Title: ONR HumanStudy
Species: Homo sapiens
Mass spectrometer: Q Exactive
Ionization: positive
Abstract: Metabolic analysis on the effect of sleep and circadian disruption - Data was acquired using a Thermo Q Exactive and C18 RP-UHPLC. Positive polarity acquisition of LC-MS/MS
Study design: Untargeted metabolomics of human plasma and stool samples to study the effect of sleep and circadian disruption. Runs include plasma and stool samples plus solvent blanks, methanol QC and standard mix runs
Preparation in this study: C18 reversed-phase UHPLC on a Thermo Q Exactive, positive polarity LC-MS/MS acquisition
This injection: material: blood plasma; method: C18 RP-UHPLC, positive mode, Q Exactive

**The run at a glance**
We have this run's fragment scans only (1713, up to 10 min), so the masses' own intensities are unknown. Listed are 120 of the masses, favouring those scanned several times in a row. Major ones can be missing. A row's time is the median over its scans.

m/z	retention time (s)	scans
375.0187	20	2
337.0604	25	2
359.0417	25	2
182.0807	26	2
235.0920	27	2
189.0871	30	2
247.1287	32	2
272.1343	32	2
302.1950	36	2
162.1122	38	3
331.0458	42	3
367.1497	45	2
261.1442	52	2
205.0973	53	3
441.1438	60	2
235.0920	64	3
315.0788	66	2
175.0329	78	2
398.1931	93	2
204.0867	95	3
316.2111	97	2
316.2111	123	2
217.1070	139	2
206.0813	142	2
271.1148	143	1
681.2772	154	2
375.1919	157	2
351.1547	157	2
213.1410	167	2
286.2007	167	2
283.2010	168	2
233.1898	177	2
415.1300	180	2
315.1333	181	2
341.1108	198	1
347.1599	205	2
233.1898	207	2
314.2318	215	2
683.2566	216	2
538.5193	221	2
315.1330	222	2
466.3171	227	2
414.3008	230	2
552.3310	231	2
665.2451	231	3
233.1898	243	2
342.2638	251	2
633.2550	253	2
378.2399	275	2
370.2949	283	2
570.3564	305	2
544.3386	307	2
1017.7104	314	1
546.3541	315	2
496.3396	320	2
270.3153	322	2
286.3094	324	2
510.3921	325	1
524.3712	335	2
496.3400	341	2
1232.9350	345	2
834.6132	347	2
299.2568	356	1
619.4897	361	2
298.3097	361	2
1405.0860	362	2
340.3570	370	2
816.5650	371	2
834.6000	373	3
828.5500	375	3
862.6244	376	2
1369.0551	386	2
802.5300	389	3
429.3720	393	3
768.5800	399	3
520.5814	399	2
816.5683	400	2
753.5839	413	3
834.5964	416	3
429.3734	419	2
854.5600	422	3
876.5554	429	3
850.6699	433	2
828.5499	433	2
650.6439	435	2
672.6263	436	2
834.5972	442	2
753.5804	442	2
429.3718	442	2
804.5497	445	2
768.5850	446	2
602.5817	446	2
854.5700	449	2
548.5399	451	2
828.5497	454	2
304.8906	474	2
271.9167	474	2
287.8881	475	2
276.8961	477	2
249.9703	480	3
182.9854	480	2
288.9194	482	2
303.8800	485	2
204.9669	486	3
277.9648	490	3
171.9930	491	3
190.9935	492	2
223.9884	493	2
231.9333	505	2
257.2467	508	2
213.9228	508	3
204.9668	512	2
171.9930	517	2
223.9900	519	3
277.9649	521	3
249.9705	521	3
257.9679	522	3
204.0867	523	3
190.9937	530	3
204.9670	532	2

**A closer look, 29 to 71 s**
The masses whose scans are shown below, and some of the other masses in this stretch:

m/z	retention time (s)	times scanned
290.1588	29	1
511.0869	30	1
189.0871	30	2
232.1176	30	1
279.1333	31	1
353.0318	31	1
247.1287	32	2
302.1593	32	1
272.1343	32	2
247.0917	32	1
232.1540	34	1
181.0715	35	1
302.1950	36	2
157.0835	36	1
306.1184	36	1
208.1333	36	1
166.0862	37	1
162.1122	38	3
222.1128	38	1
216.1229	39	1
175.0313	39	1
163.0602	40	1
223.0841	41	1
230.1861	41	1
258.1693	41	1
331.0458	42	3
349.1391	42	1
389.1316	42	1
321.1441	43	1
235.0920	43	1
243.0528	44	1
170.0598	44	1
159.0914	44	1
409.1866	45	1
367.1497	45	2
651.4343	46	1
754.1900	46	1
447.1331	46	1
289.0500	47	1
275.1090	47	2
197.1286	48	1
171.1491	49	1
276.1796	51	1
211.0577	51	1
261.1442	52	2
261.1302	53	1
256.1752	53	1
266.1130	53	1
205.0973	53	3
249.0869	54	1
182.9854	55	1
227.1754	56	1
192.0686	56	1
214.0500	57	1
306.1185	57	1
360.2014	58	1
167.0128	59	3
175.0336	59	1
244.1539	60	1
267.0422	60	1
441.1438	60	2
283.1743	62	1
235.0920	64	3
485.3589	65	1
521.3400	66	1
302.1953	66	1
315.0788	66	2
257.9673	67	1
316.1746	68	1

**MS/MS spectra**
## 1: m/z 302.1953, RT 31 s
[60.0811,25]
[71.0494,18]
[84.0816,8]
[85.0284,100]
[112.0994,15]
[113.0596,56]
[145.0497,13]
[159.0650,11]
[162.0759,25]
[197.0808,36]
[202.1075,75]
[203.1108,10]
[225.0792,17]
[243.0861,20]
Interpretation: Fragments are those of a acylcarnitine. Mass fits CAR 8:1;O, C15H27NO5, as [M+H]+.
Peaks: 60.0811 C3H10N+; 71.0494 C4H7O+; 84.0816 C5H10N+; 85.0284 C4H5O2+; 113.0596 C6H9O2+; 145.0497 C6H9O4+; 159.0650 C7H11O4+; 162.0759 C6H12NO4+; 202.1075 C9H16NO4+

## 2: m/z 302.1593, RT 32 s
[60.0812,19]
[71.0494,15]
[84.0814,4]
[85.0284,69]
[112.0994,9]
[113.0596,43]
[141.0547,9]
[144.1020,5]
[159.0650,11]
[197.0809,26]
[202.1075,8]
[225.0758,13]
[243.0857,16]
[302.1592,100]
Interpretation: Level 3: CAR 7:2;O2 | C14H23NO6 | [M+H]+. Only the carbons, unsaturation and extra oxygens of the chain are known.
Peaks: 60.0812 C3H10N+; 71.0494 C4H7O+; 84.0814 C5H10N+; 85.0284 C4H5O2+; 113.0596 C6H9O2+; 141.0547 C7H9O3+; 144.1020 C7H14NO2+; 159.0650 C7H11O4+; 197.0809 C10H13O4+; 202.1075 C9H16NO4+; 225.0758 C11H13O5+; 243.0857 C11H15O6+; 302.1592 C14H24NO6+ precursor

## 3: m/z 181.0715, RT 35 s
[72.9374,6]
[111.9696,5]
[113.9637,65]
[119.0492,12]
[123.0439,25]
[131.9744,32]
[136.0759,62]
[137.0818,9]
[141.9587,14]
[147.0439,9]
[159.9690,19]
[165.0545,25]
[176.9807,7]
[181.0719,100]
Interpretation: Composition C7H9N4O2+; not identified further. Some main peaks are unassigned, so the spectrum may be mixed.

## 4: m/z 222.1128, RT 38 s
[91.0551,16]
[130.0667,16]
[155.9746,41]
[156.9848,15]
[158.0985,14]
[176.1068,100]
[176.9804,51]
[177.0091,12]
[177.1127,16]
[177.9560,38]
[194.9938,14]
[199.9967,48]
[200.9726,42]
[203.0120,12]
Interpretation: Tentative composition C12H16NO3+. Some main peaks are unassigned, so the spectrum may be mixed.

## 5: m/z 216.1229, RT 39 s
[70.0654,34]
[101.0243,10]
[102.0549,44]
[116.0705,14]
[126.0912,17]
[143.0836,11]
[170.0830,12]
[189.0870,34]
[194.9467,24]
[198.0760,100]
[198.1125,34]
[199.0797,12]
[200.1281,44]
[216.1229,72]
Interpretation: Tentative composition C10H18NO4+. Another ion of the same compound would help confirm this.

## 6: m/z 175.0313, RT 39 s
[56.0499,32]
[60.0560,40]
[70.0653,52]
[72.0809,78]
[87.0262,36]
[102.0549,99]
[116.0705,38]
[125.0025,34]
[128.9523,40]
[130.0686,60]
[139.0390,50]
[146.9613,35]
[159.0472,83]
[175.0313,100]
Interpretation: Fragments with one fitting formula: 102.0549 C4H8NO2+. Formula: undetermined. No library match.

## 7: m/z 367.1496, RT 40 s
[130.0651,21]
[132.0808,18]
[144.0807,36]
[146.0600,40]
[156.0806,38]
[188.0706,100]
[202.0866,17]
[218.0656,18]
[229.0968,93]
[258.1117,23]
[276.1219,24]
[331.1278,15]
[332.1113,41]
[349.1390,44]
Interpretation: Tentative: 1-beta-D-Glucopyranosyl-L-tryptophan (C17H22N2O7, [M+H]+), NC(Cc1cn(C2OC(CO)C(O)C(O)C2O)c2ccccc12)C(=O)O, or a close isomer. (Nucleosides, nucleotides, and analogues > Nucleoside and nucleotide analogues).
Peaks: 130.0651 C9H8N+; 132.0808 C9H10N+; 144.0807 C10H10N+; 146.0600 C9H8NO+; 156.0806 C11H10N+; 188.0706 C11H10NO2+; 202.0866 C12H12NO2+; 218.0656 C8H12NO6+; 229.0968 C13H13N2O2+; 258.1117 C15H16NO3+; 276.1219 C15H18NO4+; 332.1113 C17H18NO6+

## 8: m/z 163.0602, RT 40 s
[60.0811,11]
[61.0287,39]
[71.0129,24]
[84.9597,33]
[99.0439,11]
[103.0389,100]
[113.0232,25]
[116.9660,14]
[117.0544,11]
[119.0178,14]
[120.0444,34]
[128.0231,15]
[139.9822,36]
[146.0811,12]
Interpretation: Composition C6H11O5+; not identified further. Estimated probability 0.98.
Peaks: 61.0287 C2H5O2+; 71.0129 C3H3O2+; 99.0439 C5H7O2+; 103.0389 C4H7O3+; 113.0232 C5H5O3+; 117.0544 C5H9O3+

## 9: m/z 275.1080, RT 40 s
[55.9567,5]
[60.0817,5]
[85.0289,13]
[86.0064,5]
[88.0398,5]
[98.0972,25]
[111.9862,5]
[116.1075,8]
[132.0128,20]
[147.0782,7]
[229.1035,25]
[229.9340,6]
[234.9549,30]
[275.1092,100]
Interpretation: Precursor loses CH2O2 to 229.1035. Fragments with one fitting formula: 116.1075 C6H14NO+, 98.0972 C6H12N+, 88.0398 C3H6NO2+, 85.0289 C4H5O2+, 60.0817 C3H10N+. Possible markers: 85.0289 (the acylcarnitine marker). Formula: undetermined. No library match.

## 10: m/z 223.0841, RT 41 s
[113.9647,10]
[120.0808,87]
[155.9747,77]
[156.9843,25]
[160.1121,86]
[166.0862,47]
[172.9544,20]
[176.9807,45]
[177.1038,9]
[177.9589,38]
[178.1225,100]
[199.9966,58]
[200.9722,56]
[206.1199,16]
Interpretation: Fragments with one fitting formula: 120.0808 C8H10N+. Possible markers: 120.0808 (phenylalanine immonium). Formula: undetermined. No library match.

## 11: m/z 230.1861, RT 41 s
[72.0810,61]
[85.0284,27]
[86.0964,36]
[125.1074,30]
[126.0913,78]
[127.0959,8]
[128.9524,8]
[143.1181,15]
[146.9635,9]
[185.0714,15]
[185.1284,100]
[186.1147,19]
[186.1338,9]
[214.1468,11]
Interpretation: Tentative composition C11H24N3O2+. Estimated probability 0.53.
Peaks: 72.0810 C4H10N+; 85.0284 C4H5O2+; 86.0964 C5H12N+; 125.1074 C7H13N2+; 126.0913 C7H12NO+; 143.1181 C7H15N2O+; 185.1284 C9H17N2O2+

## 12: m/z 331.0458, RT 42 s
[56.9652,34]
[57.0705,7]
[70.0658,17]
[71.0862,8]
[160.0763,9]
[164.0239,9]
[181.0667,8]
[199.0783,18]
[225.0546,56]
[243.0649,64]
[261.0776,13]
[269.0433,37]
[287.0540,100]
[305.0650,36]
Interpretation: Fragments with one fitting formula: 71.0862 C5H11+, 70.0658 C4H8N+, 57.0705 C4H9+. Possible markers: 70.0658 (proline immonium). Formula: undetermined. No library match.

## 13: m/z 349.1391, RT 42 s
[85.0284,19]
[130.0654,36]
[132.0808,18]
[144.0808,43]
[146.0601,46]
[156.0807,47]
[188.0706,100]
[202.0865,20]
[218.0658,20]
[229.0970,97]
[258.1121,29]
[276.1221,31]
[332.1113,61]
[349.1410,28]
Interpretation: Elutes with scan 7, and the two masses fit one molecule, C17H22N2O7, as [M+H]+ there and [M+H-H2O]+ here. That would make the ion C17H21N2O6+.
Peaks: 85.0284 C4H5O2+; 130.0654 C9H8N+; 132.0808 C9H10N+; 144.0808 C10H10N+; 146.0601 C9H8NO+; 156.0807 C11H10N+; 188.0706 C11H10NO2+; 202.0865 C12H12NO2+; 218.0658 C8H12NO6+; 229.0970 C13H13N2O2+; 258.1121 C15H16NO3+; 276.1221 C15H18NO4+; 332.1113 C17H18NO6+; 349.1410 C17H21N2O6+ precursor

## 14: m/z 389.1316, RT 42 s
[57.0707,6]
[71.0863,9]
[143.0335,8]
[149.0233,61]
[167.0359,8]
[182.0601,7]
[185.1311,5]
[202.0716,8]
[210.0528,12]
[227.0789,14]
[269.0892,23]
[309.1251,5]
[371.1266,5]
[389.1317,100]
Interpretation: Appears at about the same time as scan 7, and together they fit one molecule, C17H22N2O7, as [M+H]+ there and [M+Na]+ here. So this ion is probably C17H22N2NaO7+.
Peaks: 57.0707 C4H9+; 71.0863 C5H11+; 143.0335 C6H7O4+; 149.0233 C8H5O3+; 182.0601 C12H8NO+; 202.0716 C8H12NO5+; 210.0528 C11H9NNaO2+; 227.0789 C11H12N2NaO2+; 269.0892 C13H14N2NaO3+; 389.1317 C17H22N2NaO7+ precursor
Ranked candidates for C17H22N2O7 [M+Na]+: 0.15 O=C(O)C(Cc1c[nH]c2ccccc12)NC1OC(CO)C(O)C(O)C1O; 0.09 O=CC(NC(Cc1c[nH]c2ccccc12)C(=O)O)C(O)C(O)C(O)CO (in silico); 0.03 O=C(O)C1Cc2c([nH]c3ccccc23)C(C(O)C(O)C(O)C(O)CO)N1; 0.73 something else

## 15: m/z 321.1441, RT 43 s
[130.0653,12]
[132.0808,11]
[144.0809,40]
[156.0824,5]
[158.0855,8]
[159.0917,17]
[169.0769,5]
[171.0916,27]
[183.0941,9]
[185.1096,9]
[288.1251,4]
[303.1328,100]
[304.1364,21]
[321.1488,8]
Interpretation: Tentative composition C16H21N2O5+. The call may need more than this one scan. Estimated probability 0.55.
Peaks: 130.0653 C9H8N+; 132.0808 C9H10N+; 144.0809 C10H10N+; 159.0917 C10H11N2+; 169.0769 C11H9N2+; 171.0916 C11H11N2+; 303.1328 C16H19N2O4+
Ranked candidates for C16H20N2O5 [M+H]+: 0.10 NC(Cc1cn(C2CC(O)C(CO)O2)c2ccccc12)C(=O)O (in silico); 0.90 something else

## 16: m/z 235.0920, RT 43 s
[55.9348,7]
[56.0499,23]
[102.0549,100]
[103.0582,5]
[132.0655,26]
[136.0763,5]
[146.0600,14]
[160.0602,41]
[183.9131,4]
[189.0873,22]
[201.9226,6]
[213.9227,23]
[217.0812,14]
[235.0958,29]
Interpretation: Tentatively Ethylenediaminetriacetic acid, O=C(O)CNCCN(CC(=O)O)CC(=O)O (C8H14N2O6, [M+H]+). Estimated probability 0.69. Likely class: Carboxylic acids and derivatives.
Peaks: 56.0499 C3H6N+; 102.0549 C4H8NO2+; 132.0655 C5H10NO3+; 160.0602 C6H10NO4+; 189.0873 C7H13N2O4+; 217.0812 C8H13N2O5+
Ranked candidates for C8H14N2O6 [M+H]+: 0.69 Ethylenediaminetriacetic acid, O=C(O)CNCCN(CC(=O)O)CC(=O)O; 0.31 something else

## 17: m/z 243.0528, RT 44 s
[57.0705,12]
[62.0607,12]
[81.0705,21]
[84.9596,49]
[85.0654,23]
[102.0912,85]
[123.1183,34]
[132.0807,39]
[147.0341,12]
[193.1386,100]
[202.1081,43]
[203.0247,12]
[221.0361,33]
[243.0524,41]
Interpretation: Tentative composition C11H12KN2O2+. Another ion of the same compound would help confirm this.

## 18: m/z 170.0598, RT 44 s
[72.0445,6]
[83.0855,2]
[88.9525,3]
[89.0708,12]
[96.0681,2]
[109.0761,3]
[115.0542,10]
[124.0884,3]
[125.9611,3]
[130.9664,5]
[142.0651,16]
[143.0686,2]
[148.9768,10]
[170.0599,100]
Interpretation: Tentative composition C11H8NO+. Possibly formed in the source.

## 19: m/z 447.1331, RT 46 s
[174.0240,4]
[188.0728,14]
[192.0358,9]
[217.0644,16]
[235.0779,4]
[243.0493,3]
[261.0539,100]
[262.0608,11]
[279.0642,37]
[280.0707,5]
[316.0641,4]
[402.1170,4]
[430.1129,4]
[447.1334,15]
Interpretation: Candidate ion formulas, none certain: C20H23N4O6S+ 0.31. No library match.

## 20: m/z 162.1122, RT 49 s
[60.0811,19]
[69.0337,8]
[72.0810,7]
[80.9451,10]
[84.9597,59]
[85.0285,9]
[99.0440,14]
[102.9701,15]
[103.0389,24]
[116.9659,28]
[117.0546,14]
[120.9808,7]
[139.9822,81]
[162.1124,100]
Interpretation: Composition C7H16NO3+; not identified further. Some main peaks are unassigned, so the spectrum may be mixed.

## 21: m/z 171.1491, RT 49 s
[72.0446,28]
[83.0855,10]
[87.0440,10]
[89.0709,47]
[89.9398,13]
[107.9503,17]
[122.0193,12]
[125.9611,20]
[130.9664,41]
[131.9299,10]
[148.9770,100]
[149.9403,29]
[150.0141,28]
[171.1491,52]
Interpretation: Tentative composition C9H19N2O+. This scan alone may not settle the call. Some main peaks are unassigned, so the spectrum may be mixed.

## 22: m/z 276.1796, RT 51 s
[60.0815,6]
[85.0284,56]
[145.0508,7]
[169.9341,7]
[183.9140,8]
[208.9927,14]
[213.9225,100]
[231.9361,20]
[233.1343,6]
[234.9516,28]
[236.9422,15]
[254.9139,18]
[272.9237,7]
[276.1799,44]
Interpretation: CAR 6:0;O, C13H25NO5, [M+H]+; acylcarnitine by its class-specific fragments.
Peaks: 60.0815 C3H10N+; 85.0284 C4H5O2+; 276.1799 C13H26NO5+ precursor

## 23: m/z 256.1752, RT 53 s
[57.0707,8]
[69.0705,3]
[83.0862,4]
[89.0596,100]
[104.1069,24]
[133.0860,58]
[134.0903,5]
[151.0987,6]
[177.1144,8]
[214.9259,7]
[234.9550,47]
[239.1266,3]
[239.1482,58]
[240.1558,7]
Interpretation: Composition C10H26NO6+; not identified further. Estimated probability 1.00. Likely class: Organooxygen compounds.
Peaks: 57.0707 C4H9+; 89.0596 C4H9O2+; 133.0860 C6H13O3+; 239.1482 C10H23O6+

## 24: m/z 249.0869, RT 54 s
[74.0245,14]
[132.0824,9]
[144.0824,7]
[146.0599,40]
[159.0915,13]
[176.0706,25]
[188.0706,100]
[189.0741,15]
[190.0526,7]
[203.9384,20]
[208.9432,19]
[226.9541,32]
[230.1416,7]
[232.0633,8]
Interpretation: C12H13N2O4+; most likely C12H12N2O4 as [M+H]+. No structure assigned. Estimated probability 0.98.
Peaks: 74.0245 C2H4NO2+; 146.0599 C9H8NO+; 159.0915 C10H11N2+; 176.0706 C10H10NO2+; 188.0706 C11H10NO2+
Ranked candidates for C12H12N2O4 [M+H]+: 0.38 2-(carboxyamino)-3-(1H-indol-3-yl)propanoic acid, O=C(O)NC(Cc1c[nH]c2ccccc12)C(=O)O; 0.35 3-(2-amino-2-carboxyethyl)indole-1-carboxylic acid, NC(Cc1cn(C(=O)O)c2ccccc12)C(=O)O; 0.27 something else

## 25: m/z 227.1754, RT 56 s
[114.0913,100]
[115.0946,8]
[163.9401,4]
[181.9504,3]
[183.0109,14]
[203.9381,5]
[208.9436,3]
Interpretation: Composition C12H23N2O2+; not identified further. Estimated probability 0.98.
Peaks: 114.0913 C6H12NO+

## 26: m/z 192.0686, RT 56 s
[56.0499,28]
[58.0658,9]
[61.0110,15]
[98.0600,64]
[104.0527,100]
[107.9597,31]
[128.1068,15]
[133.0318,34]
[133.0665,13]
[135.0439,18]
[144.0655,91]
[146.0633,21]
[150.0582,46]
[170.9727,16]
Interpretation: C7H13NO3S, [M+H]+: N-acetyl-dl-methionine or an isomer (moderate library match). CSCCC(N=C(C)O)C(=O)O The isomer CCCC(=O)NC(CS)C(=O)O fits about as well. (Organic acids and derivatives / Carboxylic acids and derivatives).
Peaks: 56.0499 C3H6N+; 61.0110 C2H5S+; 98.0600 C5H8NO+; 104.0527 C4H10NS+; 133.0318 C5H9O2S+; 144.0655 C6H10NO3+; 146.0633 C6H12NOS+; 150.0582 C5H12NO2S+

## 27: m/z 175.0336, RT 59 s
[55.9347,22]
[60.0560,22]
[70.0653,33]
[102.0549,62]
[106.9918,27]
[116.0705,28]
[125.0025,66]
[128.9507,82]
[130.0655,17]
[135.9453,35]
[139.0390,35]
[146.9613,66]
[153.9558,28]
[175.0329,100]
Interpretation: Formula: undetermined. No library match.

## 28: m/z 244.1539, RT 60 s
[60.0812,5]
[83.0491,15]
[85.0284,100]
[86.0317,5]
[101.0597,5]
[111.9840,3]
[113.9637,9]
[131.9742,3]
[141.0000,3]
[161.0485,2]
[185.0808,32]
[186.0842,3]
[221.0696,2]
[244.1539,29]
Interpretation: CAR 5:1, C12H22NO4, [M]+ (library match). The chain is known only by its carbons and double bonds. Belongs to acylcarnitine.
Peaks: 60.0812 C3H10N+; 83.0491 C5H7O+; 85.0284 C4H5O2+; 101.0597 C5H9O2+; 185.0808 C9H13O4+; 244.1539 C12H22NO4+ precursor

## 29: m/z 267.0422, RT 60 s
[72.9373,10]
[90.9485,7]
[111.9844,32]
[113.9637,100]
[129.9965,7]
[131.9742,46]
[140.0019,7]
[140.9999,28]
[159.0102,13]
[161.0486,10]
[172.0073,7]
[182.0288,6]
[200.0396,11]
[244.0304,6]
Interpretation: Reads as iron adduct ion (FeC10H15N2O3+). Estimated probability 0.91.

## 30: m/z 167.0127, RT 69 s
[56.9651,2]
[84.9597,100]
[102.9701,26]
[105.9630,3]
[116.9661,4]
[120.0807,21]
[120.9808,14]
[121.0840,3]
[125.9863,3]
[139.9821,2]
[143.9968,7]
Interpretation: Reads as inorganic or metal-containing ion. Estimated probability 0.80.

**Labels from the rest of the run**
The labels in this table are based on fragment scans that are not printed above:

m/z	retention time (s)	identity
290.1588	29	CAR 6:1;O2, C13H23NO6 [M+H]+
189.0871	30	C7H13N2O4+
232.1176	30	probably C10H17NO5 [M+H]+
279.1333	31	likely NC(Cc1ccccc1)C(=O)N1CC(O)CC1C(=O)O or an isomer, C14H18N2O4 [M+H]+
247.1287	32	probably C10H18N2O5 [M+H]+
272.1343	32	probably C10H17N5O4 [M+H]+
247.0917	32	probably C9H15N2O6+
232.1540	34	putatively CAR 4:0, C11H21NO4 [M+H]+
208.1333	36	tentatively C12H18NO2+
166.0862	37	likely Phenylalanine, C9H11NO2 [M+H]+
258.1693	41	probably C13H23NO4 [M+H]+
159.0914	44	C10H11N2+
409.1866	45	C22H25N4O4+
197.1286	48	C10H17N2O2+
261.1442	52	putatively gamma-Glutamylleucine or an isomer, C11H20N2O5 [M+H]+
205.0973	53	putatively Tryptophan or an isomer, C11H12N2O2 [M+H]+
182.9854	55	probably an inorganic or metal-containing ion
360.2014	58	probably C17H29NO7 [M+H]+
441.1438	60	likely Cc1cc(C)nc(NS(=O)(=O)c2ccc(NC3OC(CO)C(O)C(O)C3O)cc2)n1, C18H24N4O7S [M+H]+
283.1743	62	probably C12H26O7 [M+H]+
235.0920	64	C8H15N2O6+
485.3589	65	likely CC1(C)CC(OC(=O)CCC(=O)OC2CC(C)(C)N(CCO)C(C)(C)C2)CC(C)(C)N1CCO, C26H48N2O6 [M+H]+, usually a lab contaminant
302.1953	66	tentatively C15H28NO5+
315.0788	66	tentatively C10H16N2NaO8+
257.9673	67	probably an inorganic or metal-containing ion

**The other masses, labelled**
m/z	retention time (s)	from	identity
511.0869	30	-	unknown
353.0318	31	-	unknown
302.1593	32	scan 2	CAR 7:2;O2, C14H23NO6 [M+H]+
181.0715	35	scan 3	probably C7H9N4O2+ (the spectrum may be mixed)
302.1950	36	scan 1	CAR 8:1;O, C15H27NO5 [M+H]+
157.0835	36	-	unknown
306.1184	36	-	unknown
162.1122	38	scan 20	probably C7H16NO3+ (the spectrum may be mixed)
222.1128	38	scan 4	tentatively C12H16NO3+ (the spectrum may be mixed)
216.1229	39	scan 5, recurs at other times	tentatively C10H18NO4+ (perhaps background, or a peak's tail)
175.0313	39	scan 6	unknown
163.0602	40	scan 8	C6H11O5+
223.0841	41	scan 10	unknown
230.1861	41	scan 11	tentatively C11H24N3O2+
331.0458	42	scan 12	unknown
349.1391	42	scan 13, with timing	probably [M+H-H2O]+ of the molecule that gives 367.1497 (tentatively 1-beta-D-Glucopyranosyl-L-tryptophan or an isomer)
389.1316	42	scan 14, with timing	probably [M+Na]+ of the molecule that gives 367.1497 (tentatively 1-beta-D-Glucopyranosyl-L-tryptophan or an isomer)
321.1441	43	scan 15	tentatively C16H21N2O5+
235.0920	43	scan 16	tentatively Ethylenediaminetriacetic acid, C8H14N2O6 [M+H]+
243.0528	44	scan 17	tentatively C11H12KN2O2+
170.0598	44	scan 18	tentatively C11H8NO+
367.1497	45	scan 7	tentatively 1-beta-D-Glucopyranosyl-L-tryptophan or an isomer, C17H22N2O7 [M+H]+
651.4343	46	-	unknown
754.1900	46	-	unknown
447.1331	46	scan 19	unknown
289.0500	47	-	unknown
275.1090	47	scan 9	unknown
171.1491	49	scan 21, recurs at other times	tentatively C9H19N2O+ (the spectrum may be mixed) (perhaps background, or a peak's tail)
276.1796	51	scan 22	CAR 6:0;O, C13H25NO5 [M+H]+
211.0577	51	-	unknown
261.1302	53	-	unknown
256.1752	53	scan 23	C10H26NO6+
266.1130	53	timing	probably [M+NH4]+ of the molecule that gives 249.0869 (C12H12N2O4)
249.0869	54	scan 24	probably C12H12N2O4 [M+H]+
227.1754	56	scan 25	C12H23N2O2+
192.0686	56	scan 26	tentatively N-acetyl-dl-methionine or an isomer, C7H13NO3S [M+H]+
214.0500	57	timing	probably [M+Na]+ of the molecule that gives 192.0686 (tentatively N-acetyl-dl-methionine or an isomer)
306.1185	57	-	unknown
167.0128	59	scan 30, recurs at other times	probably an inorganic or metal-containing ion (perhaps background, or a peak's tail)
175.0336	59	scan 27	unknown
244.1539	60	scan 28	putatively CAR 5:1, C12H22NO4 [M]+
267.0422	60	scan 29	probably an iron adduct ion
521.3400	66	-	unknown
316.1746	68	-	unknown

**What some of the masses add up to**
- At 45 s, 3 masses probably come from one molecule, tentatively 1-beta-D-Glucopyranosyl-L-tryptophan or an isomer (C17H22N2O7): 367.1497 [M+H]+, 389.1316 [M+Na]+ and 349.1391 [M+H-H2O]+.
- At 54 s, 2 masses probably come from one molecule, C12H12N2O4: 249.0869 [M+H]+ and 266.1130 [M+NH4]+.
- At 56 s, 2 masses probably come from one molecule, tentatively N-acetyl-dl-methionine or an isomer (C7H13NO3S): 192.0686 [M+H]+ and 214.0500 [M+Na]+.